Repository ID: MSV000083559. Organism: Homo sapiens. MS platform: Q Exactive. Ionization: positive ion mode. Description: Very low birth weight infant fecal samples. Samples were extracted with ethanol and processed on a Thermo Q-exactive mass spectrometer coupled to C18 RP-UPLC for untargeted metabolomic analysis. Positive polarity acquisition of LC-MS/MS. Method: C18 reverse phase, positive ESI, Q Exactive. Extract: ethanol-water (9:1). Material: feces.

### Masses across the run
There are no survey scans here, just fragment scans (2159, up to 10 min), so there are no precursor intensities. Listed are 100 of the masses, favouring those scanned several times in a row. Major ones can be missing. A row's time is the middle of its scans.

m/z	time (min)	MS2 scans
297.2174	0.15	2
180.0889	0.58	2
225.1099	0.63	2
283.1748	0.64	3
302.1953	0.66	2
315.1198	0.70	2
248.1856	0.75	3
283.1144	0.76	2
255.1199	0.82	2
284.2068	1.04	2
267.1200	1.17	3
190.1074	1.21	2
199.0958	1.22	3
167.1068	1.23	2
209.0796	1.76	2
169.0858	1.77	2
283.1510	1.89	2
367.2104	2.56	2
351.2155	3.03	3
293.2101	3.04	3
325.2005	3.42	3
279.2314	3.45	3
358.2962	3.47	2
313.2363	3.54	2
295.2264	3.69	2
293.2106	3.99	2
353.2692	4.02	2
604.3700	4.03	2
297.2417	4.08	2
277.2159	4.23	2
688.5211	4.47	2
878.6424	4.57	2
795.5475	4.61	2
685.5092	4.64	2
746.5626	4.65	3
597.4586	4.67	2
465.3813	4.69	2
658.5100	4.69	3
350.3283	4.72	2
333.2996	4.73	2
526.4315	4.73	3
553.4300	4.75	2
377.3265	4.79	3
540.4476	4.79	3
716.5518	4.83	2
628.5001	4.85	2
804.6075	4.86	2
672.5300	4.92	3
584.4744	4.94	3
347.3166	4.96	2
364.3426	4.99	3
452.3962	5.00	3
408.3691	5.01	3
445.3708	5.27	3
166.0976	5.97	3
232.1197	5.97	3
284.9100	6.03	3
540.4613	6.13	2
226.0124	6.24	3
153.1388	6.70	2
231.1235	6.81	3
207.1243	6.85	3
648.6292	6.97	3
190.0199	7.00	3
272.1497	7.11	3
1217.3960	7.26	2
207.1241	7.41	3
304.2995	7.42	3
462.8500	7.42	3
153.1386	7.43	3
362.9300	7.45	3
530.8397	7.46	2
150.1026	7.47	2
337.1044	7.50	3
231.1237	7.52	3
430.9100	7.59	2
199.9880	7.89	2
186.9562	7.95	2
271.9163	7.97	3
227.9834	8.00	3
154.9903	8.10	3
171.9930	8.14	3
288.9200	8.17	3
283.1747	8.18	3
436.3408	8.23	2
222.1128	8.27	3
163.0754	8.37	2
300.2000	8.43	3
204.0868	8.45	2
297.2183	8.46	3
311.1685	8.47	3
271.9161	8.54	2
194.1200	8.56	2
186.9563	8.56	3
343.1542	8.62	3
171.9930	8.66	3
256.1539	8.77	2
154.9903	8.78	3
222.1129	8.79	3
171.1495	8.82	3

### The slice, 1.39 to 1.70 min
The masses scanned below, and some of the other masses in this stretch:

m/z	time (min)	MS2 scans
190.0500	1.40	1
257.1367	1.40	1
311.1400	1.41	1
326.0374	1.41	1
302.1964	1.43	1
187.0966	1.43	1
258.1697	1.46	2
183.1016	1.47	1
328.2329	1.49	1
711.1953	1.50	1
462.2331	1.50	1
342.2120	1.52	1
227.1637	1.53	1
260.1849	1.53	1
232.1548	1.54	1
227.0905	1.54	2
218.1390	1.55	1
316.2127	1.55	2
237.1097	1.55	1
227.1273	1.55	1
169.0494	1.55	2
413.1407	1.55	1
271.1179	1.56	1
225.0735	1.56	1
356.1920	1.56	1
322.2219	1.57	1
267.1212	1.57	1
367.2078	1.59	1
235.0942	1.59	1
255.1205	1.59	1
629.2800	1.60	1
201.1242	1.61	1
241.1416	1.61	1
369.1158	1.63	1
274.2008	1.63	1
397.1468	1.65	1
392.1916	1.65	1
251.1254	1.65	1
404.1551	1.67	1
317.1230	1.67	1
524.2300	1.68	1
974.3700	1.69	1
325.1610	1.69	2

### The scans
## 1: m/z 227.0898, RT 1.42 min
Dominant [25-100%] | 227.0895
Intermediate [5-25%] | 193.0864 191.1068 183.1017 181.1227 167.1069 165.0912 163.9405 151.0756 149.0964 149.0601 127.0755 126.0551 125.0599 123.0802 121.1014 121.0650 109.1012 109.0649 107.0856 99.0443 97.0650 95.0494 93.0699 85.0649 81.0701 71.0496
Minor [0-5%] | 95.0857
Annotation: Fragments with one fitting formula: 121.1014 C9H13+, 109.1012 C8H13+, 107.0856 C8H11+, 95.0857 C7H11+, 93.0699 C7H9+, 81.0701 C6H9+, 71.0496 C4H7O+. No formula scored well. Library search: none.

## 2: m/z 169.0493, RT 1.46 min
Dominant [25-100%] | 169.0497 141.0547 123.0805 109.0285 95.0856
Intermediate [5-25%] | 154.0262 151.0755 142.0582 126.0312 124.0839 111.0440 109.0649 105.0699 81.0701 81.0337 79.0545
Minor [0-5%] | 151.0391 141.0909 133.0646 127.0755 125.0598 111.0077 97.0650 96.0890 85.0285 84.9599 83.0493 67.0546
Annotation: Ion C8H9O4+, likely [M+H]+ of C8H8O4; structure open.
Structure candidates for C8H8O4 [M+H]+, most likely first:
18% 2,6-Dimethoxyquinone, COC1=CC(=O)C=C(OC)C1=O
14% 2,5-Dimethoxy-1,4-benzoquinone, COC1=CC(=O)C(OC)=CC1=O
5% 4,5-dimethoxycyclohexa-3,5-diene-1,2-dione, COC1=CC(=O)C(=O)C=C1OC
4% 3,5-dimethoxycyclohexa-3,5-diene-1,2-dione, COC1=CC(=O)C(=O)C(OC)=C1
59% none of these
Annotated peaks:
79.0545 C6H7+ (C2H2O4 lost)
81.0337 C5H5O+ (C3H4O3 lost)
81.0701 C6H9+ (C2O4 lost)
109.0285 C6H5O2+ (C2H4O2 lost)
111.0440 C6H7O2+ (C2H2O2 lost)
125.0598 C7H9O2+ (CO2 lost)
126.0312 C6H6O3+•
141.0547 C7H9O3+ (CO lost)
169.0497 C8H9O4+ precursor

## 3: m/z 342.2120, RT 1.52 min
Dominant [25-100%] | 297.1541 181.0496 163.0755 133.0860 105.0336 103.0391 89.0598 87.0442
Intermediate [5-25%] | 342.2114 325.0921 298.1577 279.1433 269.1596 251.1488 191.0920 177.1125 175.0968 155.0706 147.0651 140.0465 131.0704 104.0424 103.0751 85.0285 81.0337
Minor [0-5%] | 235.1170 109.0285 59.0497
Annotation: Ion C14H32NO8+, likely [M+NH4]+ of C14H28O8; structure open.
Structure candidates for C14H28O8 [M+NH4]+, most likely first:
12% CCOC(=O)COCCOCCOCCOCCOCCO
88% none of these
Annotated peaks:
59.0497 C3H7O+
81.0337 C5H5O+
85.0285 C4H5O2+
87.0442 C4H7O2+
89.0598 C4H9O2+
103.0391 C4H7O3+
103.0751 C5H11O2+
105.0336 C7H5O+
109.0285 C6H5O2+
131.0704 C6H11O3+
133.0860 C6H13O3+
147.0651 C6H11O4+
155.0706 C8H11O3+
163.0755 C10H11O2+
175.0968 C8H15O4+
177.1125 C8H17O4+
181.0496 C9H9O4+
251.1488 C11H23O6+ (C3H9NO2 lost)
269.1596 C11H25O7+ (C3H7NO lost)
279.1433 C12H23O7+
297.1541 C12H25O8+ (C2H7N lost)
342.2114 C14H32NO8+ precursor

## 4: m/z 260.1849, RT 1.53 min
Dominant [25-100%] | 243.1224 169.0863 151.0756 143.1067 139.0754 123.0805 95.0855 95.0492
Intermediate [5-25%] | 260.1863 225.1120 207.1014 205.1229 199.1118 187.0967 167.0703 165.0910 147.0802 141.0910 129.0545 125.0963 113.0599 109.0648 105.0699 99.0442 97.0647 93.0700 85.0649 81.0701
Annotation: Tentative composition C13H26NO4+.
Annotated peaks:
81.0701 C6H9+
85.0649 C5H9O+
93.0700 C7H9+
95.0492 C6H7O+
95.0855 C7H11+
97.0647 C6H9O+
99.0442 C5H7O2+
105.0699 C8H9+
109.0648 C7H9O+
113.0599 C6H9O2+
123.0805 C8H11O+
125.0963 C8H13O+
129.0545 C6H9O3+
139.0754 C8H11O2+
141.0910 C8H13O2+
143.1067 C8H15O2+
147.0802 C10H11O+
165.0910 C10H13O2+
187.0967 C9H15O4+ (C4H11N lost)
260.1863 C13H26NO4+ precursor

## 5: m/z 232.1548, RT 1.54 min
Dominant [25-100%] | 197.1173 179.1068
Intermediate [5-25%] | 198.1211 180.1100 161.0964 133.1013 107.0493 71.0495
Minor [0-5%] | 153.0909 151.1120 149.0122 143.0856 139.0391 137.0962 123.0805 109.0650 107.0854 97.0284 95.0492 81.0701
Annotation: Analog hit: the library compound | CC(C)(O)C1CC=C(CCO)C(O)C1 | [M+NH4]+ | delta +13.9793 | +O -H2. (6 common, 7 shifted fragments) Likely C11H18O4, observed as [M+NH4]+. The formula is firmer than the structure.
Annotated peaks:
81.0701 C6H9+
95.0492 C6H7O+
97.0284 C5H5O2+
107.0493 C7H7O+
107.0854 C8H11+
109.0650 C7H9O+
123.0805 C8H11O+
137.0962 C9H13O+
161.0964 C11H13O+
179.1068 C11H15O2+ (2 H2O + NH3 lost)
197.1173 C11H17O3+ (H2O + NH3 lost)

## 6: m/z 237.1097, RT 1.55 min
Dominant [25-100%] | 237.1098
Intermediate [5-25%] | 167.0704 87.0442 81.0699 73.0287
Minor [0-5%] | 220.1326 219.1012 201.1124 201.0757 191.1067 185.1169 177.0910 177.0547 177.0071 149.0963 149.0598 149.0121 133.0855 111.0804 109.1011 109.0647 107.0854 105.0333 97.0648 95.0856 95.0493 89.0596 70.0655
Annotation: Appears at about the same time as scan 5, and the two masses fit one molecule, C11H18O4, as [M+NH4]+ there and [M+Na]+ here. Without that clue: Fragments with one fitting formula: 109.1011 C8H13+, 107.0854 C8H11+, 95.0856 C7H11+, 89.0596 C4H9O2+, 87.0442 C4H7O2+, 81.0699 C6H9+, 73.0287 C3H5O2+, 70.0655 C4H8N+. No formula scored well. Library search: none.

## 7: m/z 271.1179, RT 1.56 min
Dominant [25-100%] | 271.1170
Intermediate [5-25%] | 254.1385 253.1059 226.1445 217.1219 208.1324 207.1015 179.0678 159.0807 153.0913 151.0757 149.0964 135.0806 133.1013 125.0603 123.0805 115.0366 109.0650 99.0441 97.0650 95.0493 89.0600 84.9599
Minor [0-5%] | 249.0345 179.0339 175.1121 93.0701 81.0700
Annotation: Tentative composition C13H19O6+.
Structure candidates for C13H18O6 [M+H]+, most likely first:
7% 3,6,9,12-tetraoxotridecanoic acid, CC(=O)CCC(=O)CCC(=O)CCC(=O)CC(=O)O
3% COC(=O)C1C2(C)CCC(OC(C)=O)C1(C)C(=O)O2
90% none of these
Annotated peaks:
81.0700 C6H9+
89.0600 C4H9O2+
93.0701 C7H9+
95.0493 C6H7O+
97.0650 C6H9O+
99.0441 C5H7O2+
109.0650 C7H9O+
123.0805 C8H11O+
125.0603 C7H9O2+
133.1013 C10H13+
135.0806 C9H11O+
149.0964 C10H13O+
151.0757 C9H11O2+
153.0913 C9H13O2+
159.0807 C11H11O+
175.1121 C12H15O+ (CH4O5 lost)
207.1015 C12H15O3+ (CH2O2 + H2O lost)
253.1059 C13H17O5+ (H2O lost)
271.1170 C13H19O6+ precursor

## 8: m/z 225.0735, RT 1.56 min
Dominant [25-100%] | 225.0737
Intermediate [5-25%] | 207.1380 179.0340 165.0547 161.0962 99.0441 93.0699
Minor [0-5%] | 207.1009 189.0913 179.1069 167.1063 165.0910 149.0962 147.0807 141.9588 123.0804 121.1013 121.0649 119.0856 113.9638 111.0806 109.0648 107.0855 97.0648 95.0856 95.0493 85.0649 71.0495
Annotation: Ion C9H14NaO5+, likely [M+Na]+ of C9H14O5; structure open.
Annotated peaks:
71.0495 C4H7O+
85.0649 C5H9O+
93.0699 C7H9+
95.0493 C6H7O+
95.0856 C7H11+
97.0648 C6H9O+
99.0441 C5H7O2+
107.0855 C8H11+
109.0648 C7H9O+
111.0806 C7H11O+
121.0649 C8H9O+
123.0804 C8H11O+
165.0547 C9H9O3+
225.0737 C9H14NaO5+ precursor

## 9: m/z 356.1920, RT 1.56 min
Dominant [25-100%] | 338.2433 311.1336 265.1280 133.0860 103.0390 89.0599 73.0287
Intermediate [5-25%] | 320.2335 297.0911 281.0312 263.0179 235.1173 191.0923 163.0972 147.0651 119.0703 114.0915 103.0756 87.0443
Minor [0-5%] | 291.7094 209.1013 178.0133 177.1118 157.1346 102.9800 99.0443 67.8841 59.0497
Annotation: Tentative composition C14H30NO9+.
Annotated peaks:
59.0497 C3H7O+
73.0287 C3H5O2+
87.0443 C4H7O2+
89.0599 C4H9O2+
99.0443 C5H7O2+
103.0390 C4H7O3+
103.0756 C5H11O2+
119.0703 C5H11O3+
133.0860 C6H13O3+
147.0651 C6H11O4+
163.0972 C7H15O4+
177.1118 C8H17O4+
191.0923 C8H15O5+
209.1013 C8H17O6+
235.1173 C10H19O6+
265.1280 C11H21O7+ (C3H9NO2 lost)
311.1336 C12H23O9+ (C2H7N lost)

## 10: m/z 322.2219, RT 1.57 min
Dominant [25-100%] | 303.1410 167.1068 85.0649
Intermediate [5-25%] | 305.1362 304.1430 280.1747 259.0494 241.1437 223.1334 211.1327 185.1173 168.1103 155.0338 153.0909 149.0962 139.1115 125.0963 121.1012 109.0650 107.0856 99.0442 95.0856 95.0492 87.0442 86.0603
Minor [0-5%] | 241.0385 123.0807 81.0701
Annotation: Ion C15H32NO6+, likely [M+NH4]+ of C15H28O6; structure open.
Annotated peaks:
85.0649 C5H9O+
87.0442 C4H7O2+
95.0492 C6H7O+
95.0856 C7H11+
99.0442 C5H7O2+
107.0856 C8H11+
109.0650 C7H9O+
121.1012 C9H13+
125.0963 C8H13O+
139.1115 C9H15O+
149.0962 C10H13O+
153.0909 C9H13O2+
155.0338 C7H7O4+
167.1068 C10H15O2+
211.1327 C12H19O3+
223.1334 C13H19O3+
241.1437 C13H21O4+
280.1747 C12H26NO6+ (C3H6 lost)

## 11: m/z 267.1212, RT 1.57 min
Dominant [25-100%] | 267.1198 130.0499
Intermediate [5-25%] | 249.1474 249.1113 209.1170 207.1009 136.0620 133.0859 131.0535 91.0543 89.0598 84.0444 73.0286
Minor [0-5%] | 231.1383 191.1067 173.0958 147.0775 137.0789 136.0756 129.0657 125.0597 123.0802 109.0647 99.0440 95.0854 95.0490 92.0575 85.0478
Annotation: Ion C12H20NaO5+, likely [M+Na]+ of C12H20O5; structure open. This scan alone may not settle the call.
Annotated peaks:
73.0286 C3H5O2+
89.0598 C4H9O2+
91.0543 C7H7+
95.0490 C6H7O+
95.0854 C7H11+
99.0440 C5H7O2+
109.0647 C7H9O+
123.0802 C8H11O+
125.0597 C7H9O2+
133.0859 C6H13O3+
147.0775 C8H12NaO+
173.0958 C12H13O+
191.1067 C12H15O2+
207.1009 C12H15O3+
209.1170 C12H17O3+
249.1113 C12H18NaO4+ (H2O lost)
267.1198 C12H20NaO5+ precursor

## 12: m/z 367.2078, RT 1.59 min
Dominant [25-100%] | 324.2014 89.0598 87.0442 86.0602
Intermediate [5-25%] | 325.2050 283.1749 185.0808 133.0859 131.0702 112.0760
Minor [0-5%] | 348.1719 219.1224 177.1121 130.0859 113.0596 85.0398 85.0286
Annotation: Precursor loses HNCO to 324.2014. Fragments with one fitting formula: 89.0598 C4H9O2+, 87.0442 C4H7O2+, 86.0602 C4H8NO+. Tentative formulas, best first: C15H31N2O8+, score 0.09. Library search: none.

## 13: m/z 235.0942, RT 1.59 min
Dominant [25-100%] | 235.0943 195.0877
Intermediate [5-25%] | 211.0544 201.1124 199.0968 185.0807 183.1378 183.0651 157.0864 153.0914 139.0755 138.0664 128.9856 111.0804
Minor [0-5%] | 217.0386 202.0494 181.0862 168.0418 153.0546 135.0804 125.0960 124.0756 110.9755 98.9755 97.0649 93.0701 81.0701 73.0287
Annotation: Tentative composition C11H16NaO4+. This scan alone may not settle the call.

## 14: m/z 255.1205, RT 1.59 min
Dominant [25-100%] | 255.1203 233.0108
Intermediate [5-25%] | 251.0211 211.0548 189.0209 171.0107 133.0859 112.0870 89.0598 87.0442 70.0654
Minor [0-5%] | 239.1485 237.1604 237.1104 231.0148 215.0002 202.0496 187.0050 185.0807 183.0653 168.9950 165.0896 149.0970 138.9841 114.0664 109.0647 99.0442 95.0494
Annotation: Tentative composition C11H20NaO5+. This scan alone may not settle the call.

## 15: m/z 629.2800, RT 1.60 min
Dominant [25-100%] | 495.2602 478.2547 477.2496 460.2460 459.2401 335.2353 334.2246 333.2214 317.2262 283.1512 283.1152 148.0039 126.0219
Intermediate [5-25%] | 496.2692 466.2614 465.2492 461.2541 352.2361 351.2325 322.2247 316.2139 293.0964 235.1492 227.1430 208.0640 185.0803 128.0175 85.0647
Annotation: Tentative composition C26H49N2O11S2+.
Annotated peaks:
85.0647 C5H9O+
126.0219 C2H8NO3S+
128.0175 C5H6NOS+
185.0803 C9H13O4+
208.0640 C7H14NO4S+
227.1430 C16H19O+
466.2614 C25H40NO5S+
495.2602 C23H43O9S+

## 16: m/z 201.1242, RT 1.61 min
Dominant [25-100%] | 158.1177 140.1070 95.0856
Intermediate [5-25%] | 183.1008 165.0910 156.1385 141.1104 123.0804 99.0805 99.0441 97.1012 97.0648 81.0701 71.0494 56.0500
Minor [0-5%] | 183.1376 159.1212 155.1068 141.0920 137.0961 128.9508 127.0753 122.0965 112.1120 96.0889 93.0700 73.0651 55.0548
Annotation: Ion formula C9H17N2O3+; adduct and structure open. This scan alone may not settle the call.
Annotated peaks:
55.0548 C4H7+
56.0500 C3H6N+
71.0494 C4H7O+
81.0701 C6H9+
93.0700 C7H9+
95.0856 C7H11+
97.0648 C6H9O+
97.1012 C7H13+
99.0441 C5H7O2+
99.0805 C6H11O+
122.0965 C8H12N+ (CH5NO3 lost)
123.0804 C8H11O+ (CH6N2O2 lost)
140.1070 C8H14NO+ (CH3NO2 lost)
158.1177 C8H16NO2+ (HNCO lost)

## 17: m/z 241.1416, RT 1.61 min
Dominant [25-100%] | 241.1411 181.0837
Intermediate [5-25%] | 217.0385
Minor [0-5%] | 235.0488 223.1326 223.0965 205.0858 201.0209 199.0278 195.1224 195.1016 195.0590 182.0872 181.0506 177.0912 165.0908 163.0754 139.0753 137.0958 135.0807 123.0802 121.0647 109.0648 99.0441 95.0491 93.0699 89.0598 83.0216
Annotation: Fragments with one fitting formula: 93.0699 C7H9+, 89.0598 C4H9O2+. No formula scored well. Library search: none.

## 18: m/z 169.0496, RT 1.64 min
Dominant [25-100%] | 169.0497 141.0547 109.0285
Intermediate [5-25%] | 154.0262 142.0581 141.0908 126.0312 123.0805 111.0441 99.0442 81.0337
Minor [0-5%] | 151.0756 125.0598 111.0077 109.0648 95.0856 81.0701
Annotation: Ion C8H9O4+, likely [M+H]+ of C8H8O4; structure open.
Annotated peaks:
81.0337 C5H5O+ (C3H4O3 lost)
99.0442 C5H7O2+ (C3H2O2 lost)
109.0285 C6H5O2+ (C2H4O2 lost)
111.0441 C6H7O2+ (C2H2O2 lost)
126.0312 C6H6O3+•
141.0547 C7H9O3+ (CO lost)
169.0497 C8H9O4+ precursor

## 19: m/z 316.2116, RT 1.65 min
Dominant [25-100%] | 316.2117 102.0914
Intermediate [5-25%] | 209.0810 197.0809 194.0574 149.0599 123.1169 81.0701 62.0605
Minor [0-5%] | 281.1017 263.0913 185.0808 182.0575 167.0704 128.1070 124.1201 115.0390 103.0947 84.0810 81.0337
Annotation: Ion C16H30NO5+, likely [M+H]+ of C16H29NO5; structure open. This scan alone may not settle the call.
Structure candidates for C16H29NO5 [M+H]+, most likely first:
40% COC(=O)CCC(=O)OCCN1C(C)(C)CC(O)CC1(C)C
4% C=C(CC(=O)OC)OOCCN1C(C)(C)CC(O)CC1(C)C
56% none of these
Annotated peaks:
62.0605 C2H8NO+
81.0701 C6H9+
102.0914 C5H12NO+
115.0390 C5H7O3+
123.1169 C9H15+
149.0599 C9H9O2+
316.2117 C16H30NO5+ precursor

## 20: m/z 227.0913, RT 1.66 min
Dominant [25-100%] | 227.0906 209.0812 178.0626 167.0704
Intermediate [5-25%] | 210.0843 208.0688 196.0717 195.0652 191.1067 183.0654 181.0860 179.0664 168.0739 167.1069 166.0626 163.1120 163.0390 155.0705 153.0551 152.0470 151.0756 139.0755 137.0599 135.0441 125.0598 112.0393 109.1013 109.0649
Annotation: Ion formula C11H15O5+; adduct and structure open.
Annotated peaks:
109.0649 C7H9O+
109.1013 C8H13+
125.0598 C7H9O2+
135.0441 C8H7O2+ (C3H8O3 lost)
137.0599 C8H9O2+ (C3H6O3 lost)
139.0755 C8H11O2+ (C3H4O3 lost)
151.0756 C9H11O2+ (C2H4O3 lost)
153.0551 C8H9O3+ (C3H6O2 lost)
155.0705 C8H11O3+ (C3H4O2 lost)
163.0390 C9H7O3+
166.0626 C9H10O3+•
167.0704 C9H11O3+ (C2H4O2 lost)
178.0626 C10H10O3+•
181.0860 C10H13O3+ (CH2O2 lost)
183.0654 C9H11O4+ (C2H4O lost)
195.0652 C10H11O4+ (CH4O lost)
209.0812 C11H13O4+ (H2O lost)
227.0906 C11H15O5+ precursor

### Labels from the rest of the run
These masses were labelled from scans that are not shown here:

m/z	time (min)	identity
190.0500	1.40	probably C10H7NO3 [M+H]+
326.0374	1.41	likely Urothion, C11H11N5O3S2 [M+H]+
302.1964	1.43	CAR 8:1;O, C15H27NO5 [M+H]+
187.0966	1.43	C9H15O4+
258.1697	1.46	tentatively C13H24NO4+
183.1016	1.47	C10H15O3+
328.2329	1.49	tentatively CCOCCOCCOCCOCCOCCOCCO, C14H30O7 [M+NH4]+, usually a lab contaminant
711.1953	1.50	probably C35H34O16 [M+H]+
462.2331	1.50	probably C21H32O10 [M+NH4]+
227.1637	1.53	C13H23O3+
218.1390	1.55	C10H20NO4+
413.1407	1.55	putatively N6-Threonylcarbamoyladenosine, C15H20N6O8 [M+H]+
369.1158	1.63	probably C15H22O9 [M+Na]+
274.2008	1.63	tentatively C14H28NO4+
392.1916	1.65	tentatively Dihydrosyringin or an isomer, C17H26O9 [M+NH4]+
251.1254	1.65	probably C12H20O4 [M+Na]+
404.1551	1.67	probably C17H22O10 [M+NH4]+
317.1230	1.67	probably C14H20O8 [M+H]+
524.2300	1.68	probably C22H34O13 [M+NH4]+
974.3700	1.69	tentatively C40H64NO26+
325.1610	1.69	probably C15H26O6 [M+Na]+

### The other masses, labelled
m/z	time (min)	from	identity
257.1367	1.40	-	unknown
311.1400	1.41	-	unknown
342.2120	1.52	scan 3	probably C14H28O8 [M+NH4]+
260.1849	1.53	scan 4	tentatively C13H26NO4+
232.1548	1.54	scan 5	probably C11H18O4 [M+NH4]+
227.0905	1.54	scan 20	C11H15O5+
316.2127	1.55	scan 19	probably C16H29NO5 [M+H]+
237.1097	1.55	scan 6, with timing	probably [M+Na]+ of the molecule that gives 232.1548 (C11H18O4)
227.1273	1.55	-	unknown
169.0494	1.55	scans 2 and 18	probably C8H8O4 [M+H]+
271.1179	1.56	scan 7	tentatively C13H19O6+
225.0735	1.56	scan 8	probably C9H14O5 [M+Na]+
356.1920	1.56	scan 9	tentatively C14H30NO9+
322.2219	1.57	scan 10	probably C15H28O6 [M+NH4]+
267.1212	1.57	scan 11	probably C12H20O5 [M+Na]+
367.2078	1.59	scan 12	unknown
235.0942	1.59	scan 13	tentatively C11H16NaO4+
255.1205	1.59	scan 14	tentatively C11H20NaO5+
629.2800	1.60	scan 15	tentatively C26H49N2O11S2+
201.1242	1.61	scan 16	probably C9H17N2O3+
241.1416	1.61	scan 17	unknown
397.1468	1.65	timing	probably [M+Na]+ of the molecule that gives 392.1916 (tentatively Dihydrosyringin or an isomer)

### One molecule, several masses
- At 1.54 min, 2 masses probably come from one molecule, C11H18O4: 232.1548 [M+NH4]+ and 237.1097 [M+Na]+.
- At 1.65 min, 2 masses probably come from one molecule, tentatively Dihydrosyringin or an isomer (C17H26O9): 392.1916 [M+NH4]+ and 397.1468 [M+Na]+.